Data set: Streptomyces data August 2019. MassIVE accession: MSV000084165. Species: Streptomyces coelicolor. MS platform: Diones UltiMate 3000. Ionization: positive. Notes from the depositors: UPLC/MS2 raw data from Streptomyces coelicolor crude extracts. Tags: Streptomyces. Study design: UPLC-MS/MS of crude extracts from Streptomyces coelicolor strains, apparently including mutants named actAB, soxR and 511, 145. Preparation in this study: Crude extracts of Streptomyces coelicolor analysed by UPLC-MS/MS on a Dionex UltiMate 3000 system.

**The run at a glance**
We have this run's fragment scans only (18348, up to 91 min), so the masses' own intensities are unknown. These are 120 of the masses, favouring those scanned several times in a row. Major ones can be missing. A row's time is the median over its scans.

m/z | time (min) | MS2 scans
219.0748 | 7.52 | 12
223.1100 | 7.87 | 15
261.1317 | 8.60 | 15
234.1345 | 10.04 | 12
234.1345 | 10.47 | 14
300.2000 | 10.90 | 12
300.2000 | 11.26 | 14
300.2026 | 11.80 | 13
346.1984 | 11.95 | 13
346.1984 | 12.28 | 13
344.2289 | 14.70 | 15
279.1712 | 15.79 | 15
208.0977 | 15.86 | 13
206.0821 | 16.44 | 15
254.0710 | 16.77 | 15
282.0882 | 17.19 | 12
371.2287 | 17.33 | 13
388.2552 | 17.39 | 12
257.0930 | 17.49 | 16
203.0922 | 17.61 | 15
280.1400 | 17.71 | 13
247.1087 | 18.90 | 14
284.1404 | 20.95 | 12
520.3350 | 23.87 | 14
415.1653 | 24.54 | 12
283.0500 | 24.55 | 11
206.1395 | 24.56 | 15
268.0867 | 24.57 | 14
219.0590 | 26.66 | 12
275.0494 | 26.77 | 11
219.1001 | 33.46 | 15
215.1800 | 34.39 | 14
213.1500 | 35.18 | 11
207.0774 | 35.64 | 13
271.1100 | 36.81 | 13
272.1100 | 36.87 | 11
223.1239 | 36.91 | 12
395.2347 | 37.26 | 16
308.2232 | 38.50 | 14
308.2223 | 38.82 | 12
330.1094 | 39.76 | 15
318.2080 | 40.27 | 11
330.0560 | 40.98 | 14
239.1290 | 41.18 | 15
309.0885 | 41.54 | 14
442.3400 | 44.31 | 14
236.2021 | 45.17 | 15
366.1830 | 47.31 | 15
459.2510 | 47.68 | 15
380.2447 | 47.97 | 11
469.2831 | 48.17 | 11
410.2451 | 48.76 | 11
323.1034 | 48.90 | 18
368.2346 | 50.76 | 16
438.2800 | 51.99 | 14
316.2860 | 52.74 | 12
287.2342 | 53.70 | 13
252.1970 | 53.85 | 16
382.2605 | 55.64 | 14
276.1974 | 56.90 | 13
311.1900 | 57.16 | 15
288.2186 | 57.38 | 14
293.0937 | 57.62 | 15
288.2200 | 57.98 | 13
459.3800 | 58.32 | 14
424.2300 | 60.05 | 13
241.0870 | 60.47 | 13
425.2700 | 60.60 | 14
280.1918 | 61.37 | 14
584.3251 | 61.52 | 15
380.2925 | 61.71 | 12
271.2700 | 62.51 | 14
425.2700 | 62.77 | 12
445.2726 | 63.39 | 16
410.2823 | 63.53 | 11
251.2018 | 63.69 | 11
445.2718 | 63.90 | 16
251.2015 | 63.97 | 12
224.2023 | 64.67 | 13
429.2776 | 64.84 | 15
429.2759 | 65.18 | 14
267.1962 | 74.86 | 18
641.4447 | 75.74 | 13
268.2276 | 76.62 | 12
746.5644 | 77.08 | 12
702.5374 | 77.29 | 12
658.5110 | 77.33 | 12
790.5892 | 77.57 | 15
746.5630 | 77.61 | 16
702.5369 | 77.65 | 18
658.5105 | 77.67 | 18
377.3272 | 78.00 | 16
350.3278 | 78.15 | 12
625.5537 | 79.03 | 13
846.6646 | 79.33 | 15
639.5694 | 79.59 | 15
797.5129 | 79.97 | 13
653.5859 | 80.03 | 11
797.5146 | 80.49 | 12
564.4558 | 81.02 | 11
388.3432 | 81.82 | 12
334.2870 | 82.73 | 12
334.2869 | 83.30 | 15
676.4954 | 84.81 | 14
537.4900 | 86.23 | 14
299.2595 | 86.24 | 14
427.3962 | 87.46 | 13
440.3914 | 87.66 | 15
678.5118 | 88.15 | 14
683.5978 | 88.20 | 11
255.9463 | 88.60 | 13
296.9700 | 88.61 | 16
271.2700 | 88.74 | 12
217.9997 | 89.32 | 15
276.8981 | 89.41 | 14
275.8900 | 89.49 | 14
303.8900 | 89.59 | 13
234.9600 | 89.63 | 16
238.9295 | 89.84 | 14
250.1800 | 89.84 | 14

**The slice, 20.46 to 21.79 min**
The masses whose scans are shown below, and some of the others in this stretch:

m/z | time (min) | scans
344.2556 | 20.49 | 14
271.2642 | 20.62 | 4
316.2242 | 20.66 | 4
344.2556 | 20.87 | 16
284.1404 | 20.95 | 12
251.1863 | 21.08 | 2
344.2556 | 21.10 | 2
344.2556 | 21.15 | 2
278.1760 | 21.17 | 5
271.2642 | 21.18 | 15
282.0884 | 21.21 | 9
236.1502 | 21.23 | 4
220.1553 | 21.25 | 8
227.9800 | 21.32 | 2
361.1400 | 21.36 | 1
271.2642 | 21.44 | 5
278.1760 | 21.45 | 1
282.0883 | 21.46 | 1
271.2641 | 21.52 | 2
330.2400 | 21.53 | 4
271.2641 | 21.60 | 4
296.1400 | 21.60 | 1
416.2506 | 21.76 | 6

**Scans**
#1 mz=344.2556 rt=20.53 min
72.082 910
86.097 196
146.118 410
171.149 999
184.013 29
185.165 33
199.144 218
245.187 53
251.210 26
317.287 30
Ion C17H34N3O4+, likely [M+H]+ of C17H33N3O4; structure open. Class: Polypeptides. This scan alone may not settle the call.
Fragment ions: 72.082 C4H10N+ | 86.097 C5H12N+ | 146.118 C7H16NO2+ | 171.149 C9H19N2O+ | 245.187 C12H25N2O3+ (loss of C5H9NO)

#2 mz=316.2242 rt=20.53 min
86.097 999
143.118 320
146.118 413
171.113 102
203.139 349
Ion C15H30N3O4+, likely [M+H]+ of C15H29N3O4; structure open.
Chance of each structure for C15H29N3O4 [M+H]+: Leu-Ile-Ala, CCC(C)C(NC(=O)C(N)CC(C)C)C(=O)NC(C)C(=O)O 0.30 | something else 0.70
Fragment ions: 86.097 C5H12N+ | 143.118 C7H15N2O+ | 146.118 C7H16NO2+ | 171.113 C8H15N2O2+ | 203.139 C9H19N2O3+

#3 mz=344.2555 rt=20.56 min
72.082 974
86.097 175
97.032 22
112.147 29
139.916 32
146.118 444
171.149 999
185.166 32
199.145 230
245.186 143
Ion C17H34N3O4+, likely [M+H]+ of C17H33N3O4; structure open. Class: Polypeptides.
Chance of each structure for C17H33N3O4 [M+H]+: CCC(C)C(NC(=O)C(NC(=O)C(N)C(C)C)C(C)C)C(=O)OC (in silico) 0.10 | something else 0.90
Fragment ions: 72.082 C4H10N+ | 86.097 C5H12N+ | 146.118 C7H16NO2+ | 199.145 C10H19N2O2+

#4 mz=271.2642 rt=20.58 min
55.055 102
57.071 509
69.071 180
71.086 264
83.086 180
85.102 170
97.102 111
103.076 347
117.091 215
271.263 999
Low-mass fragments fit 117.091 C6H13O2+, 103.076 C5H11O2+, 97.102 C7H13+, 85.102 C6H13+, 83.086 C6H11+, 71.086 C5H11+, 69.071 C5H9+.

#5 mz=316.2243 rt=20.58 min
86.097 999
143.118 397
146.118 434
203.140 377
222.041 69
Ion C15H30N3O4+, likely [M+H]+ of C15H29N3O4; structure open.
Chance of each structure for C15H29N3O4 [M+H]+: Leu-Ile-Ala, CCC(C)C(NC(=O)C(N)CC(C)C)C(=O)NC(C)C(=O)O 0.35 | Ile-Ile-Ala, CCC(C)C(N)C(=O)NC(C(=O)NC(C)C(=O)O)C(C)CC 0.05 | something else 0.60
Fragment ions: 86.097 C5H12N+ | 143.118 C7H15N2O+ | 146.118 C7H16NO2+ | 203.140 C9H19N2O3+

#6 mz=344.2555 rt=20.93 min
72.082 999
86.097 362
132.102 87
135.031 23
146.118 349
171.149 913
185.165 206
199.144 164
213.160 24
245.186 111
Ion C17H34N3O4+, likely [M+H]+ of C17H33N3O4; structure open. Class: Polypeptides.
Chance of each structure for C17H33N3O4 [M+H]+: CCC(C)C(NC(=O)C(NC(=O)C(N)C(C)C)C(C)C)C(=O)OC (in silico) 0.10 | something else 0.90
Fragment ions: 72.082 C4H10N+ | 86.097 C5H12N+ | 132.102 C6H14NO2+ | 146.118 C7H16NO2+ | 171.149 C9H19N2O+ | 199.144 C10H19N2O2+

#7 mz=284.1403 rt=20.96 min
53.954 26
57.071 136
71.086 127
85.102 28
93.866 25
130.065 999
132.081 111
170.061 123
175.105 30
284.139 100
Likely cyclo(L-Trp-L-Pro), O=C1NC(Cc2c[nH]c3ccccc23)C(=O)N2CCCC12 or a close isomer (C16H17N3O2, [M+H]+). Class: Carboxylic acids and derivatives.
Fragment ions: 57.071 C4H9+ | 71.086 C5H11+ | 130.065 C9H8N+ | 132.081 C9H10N+ | 170.061 C11H8NO+ | 284.139 precursor

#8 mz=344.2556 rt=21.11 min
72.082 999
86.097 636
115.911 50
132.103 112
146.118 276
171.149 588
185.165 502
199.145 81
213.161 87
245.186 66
Ion C17H34N3O4+, likely [M+H]+ of C17H33N3O4; structure open. Class: Polypeptides.
Chance of each structure for C17H33N3O4 [M+H]+: CCC(C)C(NC(=O)C(NC(=O)C(N)C(C)C)C(C)C)C(=O)OC (in silico) 0.10 | something else 0.90
Fragment ions: 72.082 C4H10N+ | 86.097 C5H12N+ | 132.103 C6H14NO2+ | 146.118 C7H16NO2+ | 185.165 C10H21N2O+ | 199.145 C10H19N2O2+ | 213.161 C11H21N2O2+

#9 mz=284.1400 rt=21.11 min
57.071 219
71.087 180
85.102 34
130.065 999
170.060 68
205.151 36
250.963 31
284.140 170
Likely cyclo(L-Trp-L-Pro), O=C1NC(Cc2c[nH]c3ccccc23)C(=O)N2CCCC12 or a close isomer (C16H17N3O2, [M+H]+). Class: Carboxylic acids and derivatives.
Fragment ions: 57.071 C4H9+ | 71.087 C5H11+ | 130.065 C9H8N+ | 284.140 precursor

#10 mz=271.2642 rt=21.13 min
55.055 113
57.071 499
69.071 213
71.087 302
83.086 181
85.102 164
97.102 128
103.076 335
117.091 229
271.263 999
Ion C17H35O2+, likely [M+H]+ of C17H34O2; structure open. Class: Fatty Acyls.
Chance of each structure for C17H34O2 [M+H]+: Methyl hexadecanoate, CCCCCCCCCCCCCCCC(=O)OC 0.38 | something else 0.62
Fragment ions: 55.055 C4H7+ | 57.071 C4H9+ | 69.071 C5H9+ | 71.087 C5H11+ | 83.086 C6H11+ | 85.102 C6H13+ | 97.102 C7H13+ | 103.076 C5H11O2+ | 117.091 C6H13O2+ | 271.263 precursor

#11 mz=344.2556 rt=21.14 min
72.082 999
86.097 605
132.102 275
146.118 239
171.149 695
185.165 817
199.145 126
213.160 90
Ion C17H34N3O4+, likely [M+H]+ of C17H33N3O4; structure open. Class: Polypeptides.
Chance of each structure for C17H33N3O4 [M+H]+: CCC(C)C(NC(=O)C(NC(=O)C(N)C(C)C)C(C)C)C(=O)OC (in silico) 0.10 | something else 0.90
Fragment ions: 72.082 C4H10N+ | 86.097 C5H12N+ | 132.102 C6H14NO2+ | 146.118 C7H16NO2+ | 171.149 C9H19N2O+ | 185.165 C10H21N2O+ | 199.145 C10H19N2O2+

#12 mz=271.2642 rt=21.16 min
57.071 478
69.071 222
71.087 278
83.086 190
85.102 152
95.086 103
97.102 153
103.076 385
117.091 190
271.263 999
Ion C17H35O2+, likely [M+H]+ of C17H34O2; structure open. Class: Fatty Acyls.
Chance of each structure for C17H34O2 [M+H]+: Methyl hexadecanoate, CCCCCCCCCCCCCCCC(=O)OC 0.38 | something else 0.62
Fragment ions: 57.071 C4H9+ | 69.071 C5H9+ | 71.087 C5H11+ | 83.086 C6H11+ | 85.102 C6H13+ | 95.086 C7H11+ | 97.102 C7H13+ | 103.076 C5H11O2+ | 117.091 C6H13O2+ | 271.263 precursor

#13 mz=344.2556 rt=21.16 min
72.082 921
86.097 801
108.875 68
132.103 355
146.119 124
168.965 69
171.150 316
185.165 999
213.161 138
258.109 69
Ion formula C17H34N3O4+; adduct and structure open. Class: Polypeptides.
Fragment ions: 72.082 C4H10N+ | 86.097 C5H12N+ | 132.103 C6H14NO2+ | 146.119 C7H16NO2+ | 171.150 C9H19N2O+ | 213.161 C11H21N2O2+

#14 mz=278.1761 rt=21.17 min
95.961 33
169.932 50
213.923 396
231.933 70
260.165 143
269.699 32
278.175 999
Ion formula C16H24NO3+; adduct and structure open. This scan alone may not settle the call.

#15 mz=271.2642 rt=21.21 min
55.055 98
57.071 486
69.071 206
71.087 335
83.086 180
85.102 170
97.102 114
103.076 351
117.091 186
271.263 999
Ion C17H35O2+, likely [M+H]+ of C17H34O2; structure open. Class: Fatty Acyls.
Chance of each structure for C17H34O2 [M+H]+: Methyl hexadecanoate, CCCCCCCCCCCCCCCC(=O)OC 0.38 | something else 0.62
Fragment ions: 55.055 C4H7+ | 57.071 C4H9+ | 69.071 C5H9+ | 71.087 C5H11+ | 83.086 C6H11+ | 85.102 C6H13+ | 97.102 C7H13+ | 103.076 C5H11O2+ | 117.091 C6H13O2+ | 271.263 precursor

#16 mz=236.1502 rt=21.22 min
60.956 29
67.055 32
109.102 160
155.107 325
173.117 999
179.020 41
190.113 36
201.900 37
Ion C10H22NO5+, likely [M+NH4]+ of C10H18O5; structure open.
Chance of each structure for C10H18O5 [M+NH4]+: 2-Hydroxydecanedioic acid, O=C(O)CCCCCCCC(O)C(=O)O 0.12 | something else 0.88
Fragment ions: 109.102 C8H13+ | 155.107 C9H15O2+ | 173.117 C9H17O3+ (loss of CH5NO2)

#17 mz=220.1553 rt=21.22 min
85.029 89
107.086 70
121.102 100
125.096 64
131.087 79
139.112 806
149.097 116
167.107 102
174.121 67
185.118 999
Sebacic acid, C10H18O4, [M+NH4]+, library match (level 2). SMILES C(CCCCCC(=O)O)CCC(=O)O. Belongs to Lipids and lipid-like molecules / Fatty Acyls.
Fragment ions: 107.086 C8H11+ | 121.102 C9H13+ | 131.087 C10H11+ | 139.112 C9H15O+ | 149.097 C10H13O+ | 167.107 C10H15O2+ (loss of 2 H2O + NH3) | 185.118 C10H17O3+ (loss of H2O + NH3)

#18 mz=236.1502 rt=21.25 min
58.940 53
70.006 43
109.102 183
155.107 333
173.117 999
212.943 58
Ion C10H22NO5+, likely [M+NH4]+ of C10H18O5; structure open.
Chance of each structure for C10H18O5 [M+NH4]+: 2-Hydroxydecanedioic acid, O=C(O)CCCCCCCC(O)C(=O)O 0.12 | something else 0.88
Fragment ions: 109.102 C8H13+ | 155.107 C9H15O2+ | 173.117 C9H17O3+ (loss of CH5NO2)

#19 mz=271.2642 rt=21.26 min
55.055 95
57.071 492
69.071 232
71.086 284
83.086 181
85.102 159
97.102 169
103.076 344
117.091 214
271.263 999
Ion C17H35O2+, likely [M+H]+ of C17H34O2; structure open. Class: Fatty Acyls.
Chance of each structure for C17H34O2 [M+H]+: Methyl hexadecanoate, CCCCCCCCCCCCCCCC(=O)OC 0.38 | something else 0.62
Fragment ions: 55.055 C4H7+ | 57.071 C4H9+ | 69.071 C5H9+ | 71.086 C5H11+ | 83.086 C6H11+ | 85.102 C6H13+ | 97.102 C7H13+ | 103.076 C5H11O2+ | 117.091 C6H13O2+ | 271.263 precursor

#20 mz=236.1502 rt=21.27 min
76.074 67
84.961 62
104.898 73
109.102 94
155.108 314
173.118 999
Ion C10H22NO5+, likely [M+NH4]+ of C10H18O5; structure open.
Chance of each structure for C10H18O5 [M+NH4]+: 2-Hydroxydecanedioic acid, O=C(O)CCCCCCCC(O)C(=O)O 0.12 | something else 0.88
Fragment ions: 109.102 C8H13+ | 155.108 C9H15O2+ | 173.118 C9H17O3+ (loss of CH5NO2)

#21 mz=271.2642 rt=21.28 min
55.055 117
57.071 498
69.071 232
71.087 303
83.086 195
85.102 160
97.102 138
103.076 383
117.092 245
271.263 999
Ion C17H35O2+, likely [M+H]+ of C17H34O2; structure open. Class: Fatty Acyls.
Chance of each structure for C17H34O2 [M+H]+: Methyl hexadecanoate, CCCCCCCCCCCCCCCC(=O)OC 0.38 | something else 0.62
Fragment ions: 55.055 C4H7+ | 57.071 C4H9+ | 69.071 C5H9+ | 71.087 C5H11+ | 83.086 C6H11+ | 85.102 C6H13+ | 97.102 C7H13+ | 103.076 C5H11O2+ | 117.092 C6H13O2+ | 271.263 precursor

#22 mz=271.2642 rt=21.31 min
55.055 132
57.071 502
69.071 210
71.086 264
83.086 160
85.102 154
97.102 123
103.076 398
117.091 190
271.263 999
Ion C17H35O2+, likely [M+H]+ of C17H34O2; structure open. Class: Fatty Acyls.
Chance of each structure for C17H34O2 [M+H]+: Methyl hexadecanoate, CCCCCCCCCCCCCCCC(=O)OC 0.38 | something else 0.62
Fragment ions: 55.055 C4H7+ | 57.071 C4H9+ | 69.071 C5H9+ | 71.086 C5H11+ | 83.086 C6H11+ | 85.102 C6H13+ | 97.102 C7H13+ | 103.076 C5H11O2+ | 117.091 C6H13O2+ | 271.263 precursor

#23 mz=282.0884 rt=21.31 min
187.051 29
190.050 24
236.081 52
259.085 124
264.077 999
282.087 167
C12H16ClF3NO+ fits the precursor's mass; [M+H]+ of C12H15ClF3NO. Structure not assigned.
Fragment ions: 264.077 C12H14ClF3N+ (loss of H2O) | 282.087 precursor

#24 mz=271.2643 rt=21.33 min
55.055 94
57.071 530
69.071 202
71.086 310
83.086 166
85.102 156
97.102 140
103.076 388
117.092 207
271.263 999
Ion C17H35O2+, likely [M+H]+ of C17H34O2; structure open. Class: Fatty Acyls.
Chance of each structure for C17H34O2 [M+H]+: Methyl hexadecanoate, CCCCCCCCCCCCCCCC(=O)OC 0.38 | something else 0.62
Fragment ions: 55.055 C4H7+ | 57.071 C4H9+ | 69.071 C5H9+ | 71.086 C5H11+ | 83.086 C6H11+ | 85.102 C6H13+ | 97.102 C7H13+ | 103.076 C5H11O2+ | 117.092 C6H13O2+ | 271.263 precursor

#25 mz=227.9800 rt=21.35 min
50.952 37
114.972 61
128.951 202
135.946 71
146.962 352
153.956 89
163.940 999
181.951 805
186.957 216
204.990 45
Likely inorganic or metal-containing ion.

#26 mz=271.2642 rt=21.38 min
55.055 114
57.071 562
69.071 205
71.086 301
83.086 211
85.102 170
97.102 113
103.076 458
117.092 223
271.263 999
Ion C17H35O2+, likely [M+H]+ of C17H34O2; structure open. Class: Fatty Acyls.
Chance of each structure for C17H34O2 [M+H]+: Methyl hexadecanoate, CCCCCCCCCCCCCCCC(=O)OC 0.38 | something else 0.62
Fragment ions: 55.055 C4H7+ | 57.071 C4H9+ | 69.071 C5H9+ | 71.086 C5H11+ | 83.086 C6H11+ | 85.102 C6H13+ | 97.102 C7H13+ | 103.076 C5H11O2+ | 117.092 C6H13O2+ | 271.263 precursor

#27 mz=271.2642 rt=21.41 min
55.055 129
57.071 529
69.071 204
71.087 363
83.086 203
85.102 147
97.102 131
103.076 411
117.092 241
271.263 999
Ion C17H35O2+, likely [M+H]+ of C17H34O2; structure open. Class: Fatty Acyls.
Chance of each structure for C17H34O2 [M+H]+: Methyl hexadecanoate, CCCCCCCCCCCCCCCC(=O)OC 0.38 | something else 0.62
Fragment ions: 55.055 C4H7+ | 57.071 C4H9+ | 69.071 C5H9+ | 71.087 C5H11+ | 83.086 C6H11+ | 85.102 C6H13+ | 97.102 C7H13+ | 103.076 C5H11O2+ | 117.092 C6H13O2+ | 271.263 precursor

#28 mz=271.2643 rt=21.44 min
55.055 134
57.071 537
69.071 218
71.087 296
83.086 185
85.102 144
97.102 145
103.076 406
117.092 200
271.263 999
Ion C17H35O2+, likely [M+H]+ of C17H34O2; structure open. Class: Fatty Acyls.
Chance of each structure for C17H34O2 [M+H]+: Methyl hexadecanoate, CCCCCCCCCCCCCCCC(=O)OC 0.38 | something else 0.62
Fragment ions: 55.055 C4H7+ | 57.071 C4H9+ | 69.071 C5H9+ | 71.087 C5H11+ | 83.086 C6H11+ | 85.102 C6H13+ | 97.102 C7H13+ | 103.076 C5H11O2+ | 117.092 C6H13O2+ | 271.263 precursor

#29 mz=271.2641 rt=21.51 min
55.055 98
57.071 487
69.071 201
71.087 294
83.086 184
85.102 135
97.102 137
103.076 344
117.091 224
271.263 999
Ion C17H35O2+, likely [M+H]+ of C17H34O2; structure open. Class: Fatty Acyls.
Chance of each structure for C17H34O2 [M+H]+: Methyl hexadecanoate, CCCCCCCCCCCCCCCC(=O)OC 0.38 | something else 0.62
Fragment ions: 55.055 C4H7+ | 57.071 C4H9+ | 69.071 C5H9+ | 71.087 C5H11+ | 83.086 C6H11+ | 85.102 C6H13+ | 97.102 C7H13+ | 103.076 C5H11O2+ | 117.091 C6H13O2+ | 271.263 precursor

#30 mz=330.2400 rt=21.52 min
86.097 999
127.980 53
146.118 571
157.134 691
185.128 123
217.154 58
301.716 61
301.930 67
Ion C16H32N3O4+, likely [M+H]+ of C16H31N3O4; structure open. Class: Polypeptides.
Fragment ions: 86.097 C5H12N+ | 146.118 C7H16NO2+ | 157.134 C8H17N2O+

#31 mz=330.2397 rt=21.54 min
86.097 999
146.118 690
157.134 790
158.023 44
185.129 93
Ion C16H32N3O4+, likely [M+H]+ of C16H31N3O4; structure open. Class: Polypeptides.
Fragment ions: 86.097 C5H12N+ | 146.118 C7H16NO2+ | 157.134 C8H17N2O+ | 185.129 C9H17N2O2+

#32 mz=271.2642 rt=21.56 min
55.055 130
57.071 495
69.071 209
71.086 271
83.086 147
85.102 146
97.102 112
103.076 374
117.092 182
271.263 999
Ion C17H35O2+, likely [M+H]+ of C17H34O2; structure open. Class: Fatty Acyls.
Chance of each structure for C17H34O2 [M+H]+: Methyl hexadecanoate, CCCCCCCCCCCCCCCC(=O)OC 0.38 | something else 0.62
Fragment ions: 55.055 C4H7+ | 57.071 C4H9+ | 69.071 C5H9+ | 71.086 C5H11+ | 83.086 C6H11+ | 85.102 C6H13+ | 97.102 C7H13+ | 103.076 C5H11O2+ | 117.092 C6H13O2+ | 271.263 precursor

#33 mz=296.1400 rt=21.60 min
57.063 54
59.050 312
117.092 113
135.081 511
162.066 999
Tentative composition C17H18N3O2+.

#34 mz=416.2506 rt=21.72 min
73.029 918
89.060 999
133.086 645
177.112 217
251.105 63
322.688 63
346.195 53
Ion C17H38NO10+, likely [M+NH4]+ of C17H34O10; structure open. Class: Carboxylic acids and derivatives.
Chance of each structure for C17H34O10 [M+NH4]+: O=COCCOCCOCCOCCOCCOCCOCCOCCO (in silico) 0.21 | something else 0.79
Fragment ions: 73.029 C3H5O2+ | 89.060 C4H9O2+ | 133.086 C6H13O3+ | 177.112 C8H17O4+

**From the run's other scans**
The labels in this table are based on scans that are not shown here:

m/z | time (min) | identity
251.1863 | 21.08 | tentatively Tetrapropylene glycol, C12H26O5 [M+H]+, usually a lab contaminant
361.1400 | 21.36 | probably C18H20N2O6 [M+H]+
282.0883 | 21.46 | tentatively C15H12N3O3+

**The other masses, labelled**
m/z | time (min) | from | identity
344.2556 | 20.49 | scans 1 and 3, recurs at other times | probably C17H33N3O4 [M+H]+ (perhaps background, or a peak's tail)
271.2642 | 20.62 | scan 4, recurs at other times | unlabelled (perhaps background, or a peak's tail)
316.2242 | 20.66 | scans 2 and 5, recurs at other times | probably C15H29N3O4 [M+H]+ (perhaps background, or a peak's tail)
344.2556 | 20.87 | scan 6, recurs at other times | probably C17H33N3O4 [M+H]+ (perhaps background, or a peak's tail)
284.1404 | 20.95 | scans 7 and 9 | likely cyclo(L-Trp-L-Pro) or an isomer, C16H17N3O2 [M+H]+
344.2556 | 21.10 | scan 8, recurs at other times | probably C17H33N3O4 [M+H]+ (perhaps background, or a peak's tail)
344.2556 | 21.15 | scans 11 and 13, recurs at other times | probably C17H33N3O4 [M+H]+ (perhaps background, or a peak's tail)
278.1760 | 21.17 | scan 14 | probably C16H24NO3+
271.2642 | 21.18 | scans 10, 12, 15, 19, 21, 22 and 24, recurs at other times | probably C17H34O2 [M+H]+ (perhaps background, or a peak's tail)
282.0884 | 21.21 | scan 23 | probably C12H15ClF3NO [M+H]+
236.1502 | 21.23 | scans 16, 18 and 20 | probably C10H18O5 [M+NH4]+
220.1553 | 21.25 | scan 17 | putatively Sebacic acid, C10H18O4 [M+NH4]+
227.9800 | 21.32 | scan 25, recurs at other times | probably an inorganic or metal-containing ion (perhaps background, or a peak's tail)
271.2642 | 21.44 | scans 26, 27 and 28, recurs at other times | probably C17H34O2 [M+H]+ (perhaps background, or a peak's tail)
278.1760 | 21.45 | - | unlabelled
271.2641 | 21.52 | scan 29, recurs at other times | probably C17H34O2 [M+H]+ (perhaps background, or a peak's tail)
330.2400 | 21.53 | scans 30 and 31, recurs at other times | probably C16H31N3O4 [M+H]+ (perhaps background, or a peak's tail)
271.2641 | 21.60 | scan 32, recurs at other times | probably C17H34O2 [M+H]+ (perhaps background, or a peak's tail)
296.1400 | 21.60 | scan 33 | tentatively C17H18N3O2+
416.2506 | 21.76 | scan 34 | probably C17H34O10 [M+NH4]+, in a PEG-type series, so probably a contaminant